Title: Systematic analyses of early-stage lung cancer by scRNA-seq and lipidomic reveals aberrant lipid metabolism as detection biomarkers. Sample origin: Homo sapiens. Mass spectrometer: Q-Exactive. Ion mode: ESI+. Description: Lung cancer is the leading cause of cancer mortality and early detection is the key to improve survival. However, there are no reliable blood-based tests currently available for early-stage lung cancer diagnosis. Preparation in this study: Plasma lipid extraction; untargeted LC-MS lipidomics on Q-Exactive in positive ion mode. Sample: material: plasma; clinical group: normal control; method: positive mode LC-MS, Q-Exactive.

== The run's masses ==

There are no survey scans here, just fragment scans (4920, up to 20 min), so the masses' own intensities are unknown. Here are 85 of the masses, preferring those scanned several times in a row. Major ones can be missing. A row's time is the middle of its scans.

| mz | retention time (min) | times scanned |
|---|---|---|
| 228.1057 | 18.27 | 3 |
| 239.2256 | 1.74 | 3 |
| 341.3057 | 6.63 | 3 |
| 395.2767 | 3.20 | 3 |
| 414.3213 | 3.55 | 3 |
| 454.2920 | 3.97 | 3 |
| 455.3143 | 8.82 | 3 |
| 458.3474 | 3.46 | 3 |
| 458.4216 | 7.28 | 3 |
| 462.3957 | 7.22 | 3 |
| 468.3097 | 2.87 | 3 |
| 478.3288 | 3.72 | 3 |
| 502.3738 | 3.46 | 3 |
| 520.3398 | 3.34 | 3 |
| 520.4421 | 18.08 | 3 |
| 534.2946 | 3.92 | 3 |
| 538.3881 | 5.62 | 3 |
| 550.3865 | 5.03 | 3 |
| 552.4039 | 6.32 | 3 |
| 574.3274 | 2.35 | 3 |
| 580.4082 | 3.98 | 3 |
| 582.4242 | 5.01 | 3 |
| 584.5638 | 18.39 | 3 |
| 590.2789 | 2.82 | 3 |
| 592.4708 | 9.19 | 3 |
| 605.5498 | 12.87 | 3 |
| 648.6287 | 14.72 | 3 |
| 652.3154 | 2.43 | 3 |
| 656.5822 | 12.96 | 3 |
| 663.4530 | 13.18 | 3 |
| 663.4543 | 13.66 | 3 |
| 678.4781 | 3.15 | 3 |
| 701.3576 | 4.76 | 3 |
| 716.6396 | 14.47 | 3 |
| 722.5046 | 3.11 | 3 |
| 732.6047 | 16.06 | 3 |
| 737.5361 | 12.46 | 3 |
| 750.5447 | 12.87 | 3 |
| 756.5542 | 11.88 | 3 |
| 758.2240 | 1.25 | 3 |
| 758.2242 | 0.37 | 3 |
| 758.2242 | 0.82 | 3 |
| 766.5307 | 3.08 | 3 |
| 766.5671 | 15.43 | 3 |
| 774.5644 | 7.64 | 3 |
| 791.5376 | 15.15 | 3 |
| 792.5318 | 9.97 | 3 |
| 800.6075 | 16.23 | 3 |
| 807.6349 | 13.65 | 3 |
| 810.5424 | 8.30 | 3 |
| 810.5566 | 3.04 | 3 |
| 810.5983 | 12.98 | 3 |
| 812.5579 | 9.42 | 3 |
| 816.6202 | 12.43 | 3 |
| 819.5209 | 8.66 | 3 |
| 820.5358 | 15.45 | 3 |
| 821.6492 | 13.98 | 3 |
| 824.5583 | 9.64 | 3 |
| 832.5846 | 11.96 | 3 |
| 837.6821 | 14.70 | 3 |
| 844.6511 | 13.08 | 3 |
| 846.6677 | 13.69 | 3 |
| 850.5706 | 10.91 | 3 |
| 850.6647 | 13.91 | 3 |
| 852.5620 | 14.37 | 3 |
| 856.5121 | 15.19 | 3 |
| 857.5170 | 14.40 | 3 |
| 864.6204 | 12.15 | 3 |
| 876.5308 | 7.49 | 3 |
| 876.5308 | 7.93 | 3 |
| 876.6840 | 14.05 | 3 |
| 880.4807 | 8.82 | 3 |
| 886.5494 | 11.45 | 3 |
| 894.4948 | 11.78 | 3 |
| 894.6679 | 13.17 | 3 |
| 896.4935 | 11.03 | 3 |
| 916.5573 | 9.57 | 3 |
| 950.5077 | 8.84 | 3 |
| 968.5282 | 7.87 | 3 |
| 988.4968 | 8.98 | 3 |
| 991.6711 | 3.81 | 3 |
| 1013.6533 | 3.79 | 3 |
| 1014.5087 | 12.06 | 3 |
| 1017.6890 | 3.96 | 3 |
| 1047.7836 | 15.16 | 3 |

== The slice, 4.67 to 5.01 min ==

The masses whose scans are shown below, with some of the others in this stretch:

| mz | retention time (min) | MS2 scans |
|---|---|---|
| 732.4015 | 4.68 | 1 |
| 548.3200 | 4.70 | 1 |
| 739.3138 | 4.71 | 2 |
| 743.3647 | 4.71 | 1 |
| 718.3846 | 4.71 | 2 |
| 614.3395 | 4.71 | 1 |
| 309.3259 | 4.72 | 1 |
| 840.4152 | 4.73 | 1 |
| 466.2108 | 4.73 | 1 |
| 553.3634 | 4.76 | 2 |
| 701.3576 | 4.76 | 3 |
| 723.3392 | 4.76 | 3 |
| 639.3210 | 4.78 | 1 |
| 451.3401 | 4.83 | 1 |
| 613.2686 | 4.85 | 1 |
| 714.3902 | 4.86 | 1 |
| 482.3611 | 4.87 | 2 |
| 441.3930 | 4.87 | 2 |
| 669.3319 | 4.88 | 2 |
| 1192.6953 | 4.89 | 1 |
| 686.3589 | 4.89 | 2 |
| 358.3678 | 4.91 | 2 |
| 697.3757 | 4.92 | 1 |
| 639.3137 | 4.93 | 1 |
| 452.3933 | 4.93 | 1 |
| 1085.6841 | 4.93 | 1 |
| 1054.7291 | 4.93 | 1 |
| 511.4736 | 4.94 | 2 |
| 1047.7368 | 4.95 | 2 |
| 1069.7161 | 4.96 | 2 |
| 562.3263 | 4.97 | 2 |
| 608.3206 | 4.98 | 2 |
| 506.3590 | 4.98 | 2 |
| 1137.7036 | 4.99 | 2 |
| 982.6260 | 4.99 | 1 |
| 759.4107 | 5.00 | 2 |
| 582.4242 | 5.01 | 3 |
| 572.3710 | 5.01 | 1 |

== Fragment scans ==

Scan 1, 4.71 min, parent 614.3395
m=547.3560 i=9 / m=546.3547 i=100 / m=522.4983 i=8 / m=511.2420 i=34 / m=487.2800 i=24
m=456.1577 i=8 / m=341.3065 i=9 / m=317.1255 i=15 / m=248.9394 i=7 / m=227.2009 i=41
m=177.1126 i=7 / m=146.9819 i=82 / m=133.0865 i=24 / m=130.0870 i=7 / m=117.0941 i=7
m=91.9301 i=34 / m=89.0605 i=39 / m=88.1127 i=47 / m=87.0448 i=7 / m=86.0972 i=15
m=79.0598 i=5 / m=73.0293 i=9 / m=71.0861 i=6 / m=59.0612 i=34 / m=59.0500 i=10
By mass alone: 89.0605 C4H9O2+, 88.1127 C5H14N+, 87.0448 C4H7O2+, 86.0972 C5H12N+, 73.0293 C3H5O2+, 71.0861 C5H11+, 59.0612 C2H7N2+, 59.0500 C3H7O+. Commonly read as 89.0605 (polyethylene glycol unit), 86.0972 (leucine or isoleucine immonium), though other structures fit.

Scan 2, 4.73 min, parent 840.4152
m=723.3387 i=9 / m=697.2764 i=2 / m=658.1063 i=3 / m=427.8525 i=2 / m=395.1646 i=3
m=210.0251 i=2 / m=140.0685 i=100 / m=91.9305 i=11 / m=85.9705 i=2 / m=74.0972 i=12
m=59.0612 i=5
By mass alone: 74.0972 C4H12N+, 59.0612 C2H7N2+.

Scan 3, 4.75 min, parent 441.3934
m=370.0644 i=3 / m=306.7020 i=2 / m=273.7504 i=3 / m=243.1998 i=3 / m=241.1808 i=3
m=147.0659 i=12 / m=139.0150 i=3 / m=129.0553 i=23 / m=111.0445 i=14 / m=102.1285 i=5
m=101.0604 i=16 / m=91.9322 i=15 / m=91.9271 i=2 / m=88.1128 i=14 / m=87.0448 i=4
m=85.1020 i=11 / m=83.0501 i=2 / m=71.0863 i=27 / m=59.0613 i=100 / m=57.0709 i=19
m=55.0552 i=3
Ion C27H53O4+, likely [M+H]+ of C27H52O4; structure open. Some main peaks are unassigned, so the spectrum may be mixed.

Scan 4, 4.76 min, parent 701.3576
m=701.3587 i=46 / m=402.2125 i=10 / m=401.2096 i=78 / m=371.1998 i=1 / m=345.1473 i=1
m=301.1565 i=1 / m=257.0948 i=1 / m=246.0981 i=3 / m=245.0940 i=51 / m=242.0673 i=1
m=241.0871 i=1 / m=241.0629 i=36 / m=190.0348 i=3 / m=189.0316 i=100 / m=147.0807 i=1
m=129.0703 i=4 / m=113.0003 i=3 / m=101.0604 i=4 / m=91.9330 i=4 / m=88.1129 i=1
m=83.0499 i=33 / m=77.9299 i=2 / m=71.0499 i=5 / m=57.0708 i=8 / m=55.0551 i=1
Best ion formula, uncertain: C35H59O10P2+. (p = 0.75).
Assigned peaks: 57.0708 C4H9+; 71.0499 C4H7O+; 83.0499 C5H7O+; 101.0604 C5H9O2+; 189.0316 C7H10O4P+; 241.0629 C11H14O4P+; 245.0940 C11H18O4P+; 401.2096 C20H34O6P+; 701.3587 C35H59O10P2+ (precursor)

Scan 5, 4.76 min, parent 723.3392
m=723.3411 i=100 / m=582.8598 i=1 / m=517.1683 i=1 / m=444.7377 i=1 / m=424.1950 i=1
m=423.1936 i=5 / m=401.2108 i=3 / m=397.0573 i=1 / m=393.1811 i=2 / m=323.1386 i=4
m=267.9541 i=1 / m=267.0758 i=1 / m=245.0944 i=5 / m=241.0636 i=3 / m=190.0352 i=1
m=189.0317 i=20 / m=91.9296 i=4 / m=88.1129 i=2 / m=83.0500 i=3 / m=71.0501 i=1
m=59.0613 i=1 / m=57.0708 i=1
Ion C35H58NaO10P2+, likely [M+Na]+ of C35H58O10P2; structure open. A better scan would help confirm this. (p = 0.70).
Assigned peaks: 57.0708 C4H9+; 71.0501 C4H7O+; 83.0500 C5H7O+; 723.3411 C35H58NaO10P2+ (precursor)
Structure candidates for C35H58O10P2 [M+Na]+, most likely first: COP(=O)(OC)OCC(CO)(CO)COP(=O)(Oc1ccc(C(C)(C)C)cc1C(C)(C)C)Oc1ccc(C(C)(C)C)cc1C(C)(C)C (in silico), p=0.12; not listed, p=0.88

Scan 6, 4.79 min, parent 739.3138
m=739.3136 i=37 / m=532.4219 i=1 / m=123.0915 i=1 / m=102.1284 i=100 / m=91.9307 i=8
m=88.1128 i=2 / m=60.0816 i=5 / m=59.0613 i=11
Appears at about the same time as scan 5, and together they fit one molecule, C35H58O10P2, as [M+Na]+ there and [M+K]+ here. The ion is then C35H58KO10P2+.

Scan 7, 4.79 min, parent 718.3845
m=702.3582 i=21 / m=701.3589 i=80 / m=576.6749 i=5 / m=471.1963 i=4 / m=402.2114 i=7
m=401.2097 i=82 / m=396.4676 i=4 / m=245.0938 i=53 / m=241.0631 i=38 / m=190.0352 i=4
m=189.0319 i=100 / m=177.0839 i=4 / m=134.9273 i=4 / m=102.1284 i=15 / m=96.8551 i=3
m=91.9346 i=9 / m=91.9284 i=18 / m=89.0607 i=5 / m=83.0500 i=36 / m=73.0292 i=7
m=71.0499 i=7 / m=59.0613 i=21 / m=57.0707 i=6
Comes out with scan 5, and the two masses fit one molecule, C35H58O10P2, as [M+Na]+ there and [M+NH4]+ here. So this ion is probably C35H62NO10P2+.
Assigned peaks: 57.0707 C4H9+; 71.0499 C4H7O+; 73.0292 C3H5O2+; 83.0500 C5H7O+; 189.0319 C7H10O4P+; 241.0631 C11H14O4P+; 245.0938 C11H18O4P+; 401.2097 C20H34O6P+; 701.3589 C35H59O10P2+ (NH3 lost); 702.3582 C34H58NO10P2+ (CH4 lost)

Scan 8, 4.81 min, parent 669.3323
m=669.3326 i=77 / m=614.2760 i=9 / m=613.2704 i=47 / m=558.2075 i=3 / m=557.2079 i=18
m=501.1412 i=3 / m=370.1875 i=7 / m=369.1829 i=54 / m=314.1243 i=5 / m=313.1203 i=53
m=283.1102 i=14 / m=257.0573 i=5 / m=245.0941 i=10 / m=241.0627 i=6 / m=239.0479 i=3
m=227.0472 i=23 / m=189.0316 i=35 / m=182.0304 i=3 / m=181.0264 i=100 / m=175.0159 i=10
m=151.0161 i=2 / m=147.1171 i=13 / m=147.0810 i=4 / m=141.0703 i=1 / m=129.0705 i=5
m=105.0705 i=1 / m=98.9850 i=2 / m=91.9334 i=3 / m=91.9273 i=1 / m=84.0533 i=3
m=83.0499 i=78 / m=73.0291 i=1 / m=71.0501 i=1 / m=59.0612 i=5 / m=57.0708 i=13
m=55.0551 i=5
Ion C34H55O9P2+, likely [M+H]+ of C34H54O9P2; structure open. (p = 0.85).
Assigned peaks: 55.0551 C4H7+; 57.0708 C4H9+; 83.0499 C5H7O+; 129.0705 C10H9+; 147.0810 C10H11O+; 147.1171 C11H15+; 175.0159 C6H8O4P+; 181.0264 C5H10O5P+; 189.0316 C7H10O4P+; 227.0472 C10H12O4P+; 241.0627 C11H14O4P+; 245.0941 C11H18O4P+; 257.0573 C11H14O5P+; 283.1102 C14H20O4P+; 313.1203 C15H22O5P+; 369.1829 C19H30O5P+; 557.2079 C26H39O9P2+ (C8H16 lost); 613.2704 C30H47O9P2+ (C4H8 lost); 669.3326 C34H55O9P2+ (precursor)
Structure candidates for C34H54O9P2 [M+H]+, most likely first: COP(=O)(OCC1(CO)COP(=O)(Oc2ccc(C(C)(C)C)cc2C(C)(C)C)OC1)Oc1ccc(C(C)(C)C)cc1C(C)(C)C (in silico), p=0.19; not listed, p=0.81

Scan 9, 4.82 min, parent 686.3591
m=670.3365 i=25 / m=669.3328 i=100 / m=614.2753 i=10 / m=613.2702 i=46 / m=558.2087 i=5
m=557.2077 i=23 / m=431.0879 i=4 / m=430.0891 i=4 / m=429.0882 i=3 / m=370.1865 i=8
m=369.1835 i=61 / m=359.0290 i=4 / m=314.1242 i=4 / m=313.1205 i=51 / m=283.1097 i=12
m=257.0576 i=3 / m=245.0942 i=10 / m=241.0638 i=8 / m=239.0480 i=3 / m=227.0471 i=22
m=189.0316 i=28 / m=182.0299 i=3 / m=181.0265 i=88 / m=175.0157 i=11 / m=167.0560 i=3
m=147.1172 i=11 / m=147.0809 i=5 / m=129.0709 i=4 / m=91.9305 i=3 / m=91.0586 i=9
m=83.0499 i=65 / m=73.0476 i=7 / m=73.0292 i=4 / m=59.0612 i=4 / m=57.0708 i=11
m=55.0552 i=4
Appears at about the same time as scan 8, and together they fit one molecule, C34H54O9P2, as [M+H]+ there and [M+NH4]+ here. So this ion is probably C34H58NO9P2+.
Assigned peaks: 57.0708 C4H9+; 83.0499 C5H7O+; 129.0709 C10H9+; 147.0809 C10H11O+; 147.1172 C11H15+; 175.0157 C6H8O4P+; 181.0265 C5H10O5P+; 189.0316 C7H10O4P+; 227.0471 C10H12O4P+; 241.0638 C11H14O4P+; 245.0942 C11H18O4P+; 283.1097 C14H20O4P+; 313.1205 C15H22O5P+; 557.2077 C26H39O9P2+ (C8H19N lost); 613.2702 C30H47O9P2+ (C4H11N lost); 669.3328 C34H55O9P2+ (NH3 lost)

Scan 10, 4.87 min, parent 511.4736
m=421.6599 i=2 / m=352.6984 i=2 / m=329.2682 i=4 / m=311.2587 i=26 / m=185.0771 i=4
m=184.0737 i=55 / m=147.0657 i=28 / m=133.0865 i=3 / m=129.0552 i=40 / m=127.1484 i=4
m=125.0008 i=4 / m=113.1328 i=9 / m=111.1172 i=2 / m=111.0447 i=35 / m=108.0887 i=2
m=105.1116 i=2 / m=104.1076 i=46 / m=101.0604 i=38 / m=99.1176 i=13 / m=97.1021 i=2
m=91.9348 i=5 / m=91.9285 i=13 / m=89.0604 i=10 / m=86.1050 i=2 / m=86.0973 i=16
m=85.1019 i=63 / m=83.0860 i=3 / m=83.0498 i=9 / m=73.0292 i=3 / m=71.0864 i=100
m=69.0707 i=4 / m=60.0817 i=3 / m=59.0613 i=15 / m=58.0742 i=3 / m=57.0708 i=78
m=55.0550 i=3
By mass alone: 113.1328 C8H17+, 104.1076 C5H14NO+, 99.1176 C7H15+, 89.0604 C4H9O2+, 86.0973 C5H12N+, 85.1019 C6H13+, 71.0864 C5H11+, 59.0613 C2H7N2+, 57.0708 C4H9+. Commonly read as 104.1076 (choline), though other structures fit.

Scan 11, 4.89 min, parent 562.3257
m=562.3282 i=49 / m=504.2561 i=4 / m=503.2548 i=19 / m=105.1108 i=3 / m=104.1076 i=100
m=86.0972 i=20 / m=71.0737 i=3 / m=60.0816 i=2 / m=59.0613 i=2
Tentatively the lipid LPC 18:0 (C26H54NO7P, [M+K]+). (p = 0.56).
Assigned peaks: 86.0972 C5H12N+; 104.1076 C5H14NO+; 503.2548 C23H45KO7P+ (C3H9N lost); 562.3282 C26H54KNO7P+ (precursor)

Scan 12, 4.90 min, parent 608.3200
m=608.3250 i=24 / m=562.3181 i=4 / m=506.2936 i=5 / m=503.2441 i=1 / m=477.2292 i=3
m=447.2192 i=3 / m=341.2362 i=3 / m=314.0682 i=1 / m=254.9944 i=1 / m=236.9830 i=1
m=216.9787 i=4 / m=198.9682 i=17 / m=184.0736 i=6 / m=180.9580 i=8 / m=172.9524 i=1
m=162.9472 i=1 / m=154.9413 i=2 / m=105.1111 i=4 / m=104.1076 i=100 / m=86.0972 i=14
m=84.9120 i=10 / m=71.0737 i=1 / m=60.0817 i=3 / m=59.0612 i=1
By mass alone: 104.1076 C5H14NO+, 86.0972 C5H12N+. Commonly read as 104.1076 (choline), though other structures fit. Candidate ion formulas, none certain: C28H51NO11P+ 0.10.

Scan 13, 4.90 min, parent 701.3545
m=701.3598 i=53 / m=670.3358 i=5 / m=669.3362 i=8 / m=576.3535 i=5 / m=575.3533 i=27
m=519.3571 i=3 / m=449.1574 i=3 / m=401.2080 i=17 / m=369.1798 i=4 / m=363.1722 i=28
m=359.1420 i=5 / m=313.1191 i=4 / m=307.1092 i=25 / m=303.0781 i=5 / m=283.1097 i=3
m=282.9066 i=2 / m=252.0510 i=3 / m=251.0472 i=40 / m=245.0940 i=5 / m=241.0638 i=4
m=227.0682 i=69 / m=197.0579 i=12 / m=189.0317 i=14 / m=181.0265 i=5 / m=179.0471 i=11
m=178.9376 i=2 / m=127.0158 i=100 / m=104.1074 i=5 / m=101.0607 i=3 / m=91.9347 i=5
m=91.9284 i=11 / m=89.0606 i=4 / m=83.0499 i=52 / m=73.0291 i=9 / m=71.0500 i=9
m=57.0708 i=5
Appears at about the same time as scan 5, and together they fit one molecule, C35H58O10P2, as [M+Na]+ there and [M+H]+ here. The ion is then C35H59O10P2+.
Assigned peaks: 57.0708 C4H9+; 71.0500 C4H7O+; 73.0291 C3H5O2+; 83.0499 C5H7O+; 127.0158 C2H8O4P+; 179.0471 C6H12O4P+; 181.0265 C5H10O5P+; 189.0317 C7H10O4P+; 197.0579 C6H14O5P+; 227.0682 C7H16O6P+; 245.0940 C11H18O4P+; 401.2080 C20H34O6P+; 669.3362 C34H55O9P2+ (CH4O lost); 701.3598 C35H59O10P2+ (precursor)
Structure candidates for C35H58O10P2 [M+H]+, most likely first: COP(=O)(OC)OCC(CO)(CO)COP(=O)(Oc1ccc(C(C)(C)C)cc1C(C)(C)C)Oc1ccc(C(C)(C)C)cc1C(C)(C)C (in silico), p=0.20; not listed, p=0.80

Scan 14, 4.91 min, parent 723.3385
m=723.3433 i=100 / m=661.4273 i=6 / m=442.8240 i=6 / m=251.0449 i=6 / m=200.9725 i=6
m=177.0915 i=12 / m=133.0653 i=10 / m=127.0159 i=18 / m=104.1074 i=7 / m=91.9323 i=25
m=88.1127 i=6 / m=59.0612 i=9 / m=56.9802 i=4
Best ion formula, uncertain: C35H58NaO10P2+. A better scan would help confirm this.

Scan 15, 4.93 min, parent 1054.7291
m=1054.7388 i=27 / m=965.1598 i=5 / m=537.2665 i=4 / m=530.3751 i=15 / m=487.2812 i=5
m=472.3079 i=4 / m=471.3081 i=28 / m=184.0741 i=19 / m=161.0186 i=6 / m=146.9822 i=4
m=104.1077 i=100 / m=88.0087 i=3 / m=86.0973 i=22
By mass alone: 104.1077 C5H14NO+, 86.0973 C5H12N+. Commonly read as 104.1077 (choline), though other structures fit.

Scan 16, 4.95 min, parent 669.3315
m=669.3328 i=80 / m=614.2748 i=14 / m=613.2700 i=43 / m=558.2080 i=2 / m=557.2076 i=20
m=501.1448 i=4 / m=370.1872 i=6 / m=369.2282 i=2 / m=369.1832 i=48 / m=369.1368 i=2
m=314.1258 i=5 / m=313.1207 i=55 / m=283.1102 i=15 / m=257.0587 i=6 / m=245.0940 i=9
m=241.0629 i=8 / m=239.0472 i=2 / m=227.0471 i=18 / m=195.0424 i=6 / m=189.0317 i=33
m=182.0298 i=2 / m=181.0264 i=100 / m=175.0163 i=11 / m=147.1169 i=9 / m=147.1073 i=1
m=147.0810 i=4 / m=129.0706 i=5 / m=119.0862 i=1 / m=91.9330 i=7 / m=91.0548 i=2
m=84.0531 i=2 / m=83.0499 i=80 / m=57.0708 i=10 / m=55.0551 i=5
Ion C34H55O9P2+, likely [M+H]+ of C34H54O9P2; structure open. (p = 0.84).
Assigned peaks: 55.0551 C4H7+; 57.0708 C4H9+; 83.0499 C5H7O+; 129.0706 C10H9+; 147.0810 C10H11O+; 147.1169 C11H15+; 175.0163 C6H8O4P+; 181.0264 C5H10O5P+; 189.0317 C7H10O4P+; 195.0424 C6H12O5P+; 227.0471 C10H12O4P+; 241.0629 C11H14O4P+; 245.0940 C11H18O4P+; 257.0587 C11H14O5P+; 283.1102 C14H20O4P+; 313.1207 C15H22O5P+; 369.1832 C19H30O5P+; 501.1448 C22H31O9P2+ (C12H24 lost); 557.2076 C26H39O9P2+ (C8H16 lost); 613.2700 C30H47O9P2+ (C4H8 lost); 669.3328 C34H55O9P2+ (precursor)
Structure candidates for C34H54O9P2 [M+H]+, most likely first: COP(=O)(OCC1(CO)COP(=O)(Oc2ccc(C(C)(C)C)cc2C(C)(C)C)OC1)Oc1ccc(C(C)(C)C)cc1C(C)(C)C (in silico), p=0.19; not listed, p=0.81

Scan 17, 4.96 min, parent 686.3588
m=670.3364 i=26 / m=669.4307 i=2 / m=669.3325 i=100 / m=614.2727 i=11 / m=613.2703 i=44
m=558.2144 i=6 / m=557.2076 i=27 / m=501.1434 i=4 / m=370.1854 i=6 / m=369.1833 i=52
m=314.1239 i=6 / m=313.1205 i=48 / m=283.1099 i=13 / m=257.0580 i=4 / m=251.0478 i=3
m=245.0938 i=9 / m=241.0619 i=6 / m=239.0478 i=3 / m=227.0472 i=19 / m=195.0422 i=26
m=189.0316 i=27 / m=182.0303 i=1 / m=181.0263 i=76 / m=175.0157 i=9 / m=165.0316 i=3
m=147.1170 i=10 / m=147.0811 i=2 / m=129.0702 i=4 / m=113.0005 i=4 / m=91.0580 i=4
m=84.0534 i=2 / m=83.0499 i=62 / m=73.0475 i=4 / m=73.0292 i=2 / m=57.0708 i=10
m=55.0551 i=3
Elutes with scan 8, and the two masses fit one molecule, C34H54O9P2, as [M+H]+ there and [M+NH4]+ here. The ion is then C34H58NO9P2+.
Assigned peaks: 57.0708 C4H9+; 83.0499 C5H7O+; 147.1170 C11H15+; 175.0157 C6H8O4P+; 181.0263 C5H10O5P+; 189.0316 C7H10O4P+; 195.0422 C6H12O5P+; 227.0472 C10H12O4P+; 241.0619 C11H14O4P+; 245.0938 C11H18O4P+; 257.0580 C11H14O5P+; 283.1099 C14H20O4P+; 313.1205 C15H22O5P+; 369.1833 C19H30O5P+; 557.2076 C26H39O9P2+ (C8H19N lost); 613.2703 C30H47O9P2+ (C4H11N lost); 669.3325 C34H55O9P2+ (NH3 lost)

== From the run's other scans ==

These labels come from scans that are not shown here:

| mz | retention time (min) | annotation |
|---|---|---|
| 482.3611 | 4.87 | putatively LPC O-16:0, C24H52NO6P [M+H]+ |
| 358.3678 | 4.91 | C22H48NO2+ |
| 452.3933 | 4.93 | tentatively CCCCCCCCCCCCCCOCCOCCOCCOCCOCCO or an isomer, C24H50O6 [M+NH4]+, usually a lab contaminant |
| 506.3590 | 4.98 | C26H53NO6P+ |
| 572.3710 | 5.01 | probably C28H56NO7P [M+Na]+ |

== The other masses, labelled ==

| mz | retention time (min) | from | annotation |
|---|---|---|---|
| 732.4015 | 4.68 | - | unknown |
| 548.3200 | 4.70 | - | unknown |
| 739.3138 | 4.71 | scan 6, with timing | probably [M+K]+ of the molecule that gives 701.3576 (C35H58O10P2) |
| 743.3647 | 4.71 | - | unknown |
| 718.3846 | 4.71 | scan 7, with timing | probably [M+NH4]+ of the molecule that gives 701.3576 (C35H58O10P2) |
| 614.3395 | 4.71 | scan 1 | unknown |
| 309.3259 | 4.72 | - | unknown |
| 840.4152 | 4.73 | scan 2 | unknown |
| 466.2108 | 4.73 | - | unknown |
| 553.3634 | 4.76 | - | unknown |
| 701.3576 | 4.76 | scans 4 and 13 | probably C35H58O10P2 [M+H]+ |
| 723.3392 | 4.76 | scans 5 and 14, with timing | probably [M+Na]+ of the molecule that gives 701.3576 (C35H58O10P2) |
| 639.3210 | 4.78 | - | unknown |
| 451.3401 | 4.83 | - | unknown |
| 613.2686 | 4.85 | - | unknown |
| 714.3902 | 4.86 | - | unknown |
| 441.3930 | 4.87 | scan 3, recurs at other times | probably C27H52O4 [M+H]+ (the spectrum may be mixed) (perhaps background, or a peak's tail) |
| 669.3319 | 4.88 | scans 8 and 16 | probably C34H54O9P2 [M+H]+ |
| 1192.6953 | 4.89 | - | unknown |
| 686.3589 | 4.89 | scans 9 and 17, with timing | probably [M+NH4]+ of the molecule that gives 669.3319 (C34H54O9P2) |
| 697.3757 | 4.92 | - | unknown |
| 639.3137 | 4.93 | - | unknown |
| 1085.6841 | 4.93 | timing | probably [2M+K]+ of the molecule that gives 562.3263 (tentatively LPC 18:0) |
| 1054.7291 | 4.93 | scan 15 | unknown |
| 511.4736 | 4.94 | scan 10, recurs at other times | unknown (perhaps background, or a peak's tail) |
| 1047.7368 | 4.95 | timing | probably [2M+H]+ of the molecule that gives 562.3263 (tentatively LPC 18:0) |
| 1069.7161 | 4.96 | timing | probably [2M+Na]+ of the molecule that gives 562.3263 (tentatively LPC 18:0) |
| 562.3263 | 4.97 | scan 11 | tentatively LPC 18:0, C26H54NO7P [M+K]+ |
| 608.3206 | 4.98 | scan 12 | unknown |
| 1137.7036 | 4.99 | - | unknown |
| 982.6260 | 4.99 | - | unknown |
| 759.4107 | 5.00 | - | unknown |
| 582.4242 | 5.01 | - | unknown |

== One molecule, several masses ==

- At 4.76 min, 4 masses probably come from one molecule, C35H58O10P2: 701.3576 [M+H]+, 723.3392 [M+Na]+, 718.3846 [M+NH4]+ and 739.3138 [M+K]+.
- At 4.88 min, 2 masses probably come from one molecule, C34H54O9P2: 669.3319 [M+H]+ and 686.3589 [M+NH4]+.
- At 4.97 min, 4 masses probably come from one molecule, tentatively LPC 18:0 (C26H54NO7P): 562.3263 [M+K]+, 1047.7368 [2M+H]+, 1069.7161 [2M+Na]+ and 1085.6841 [2M+K]+.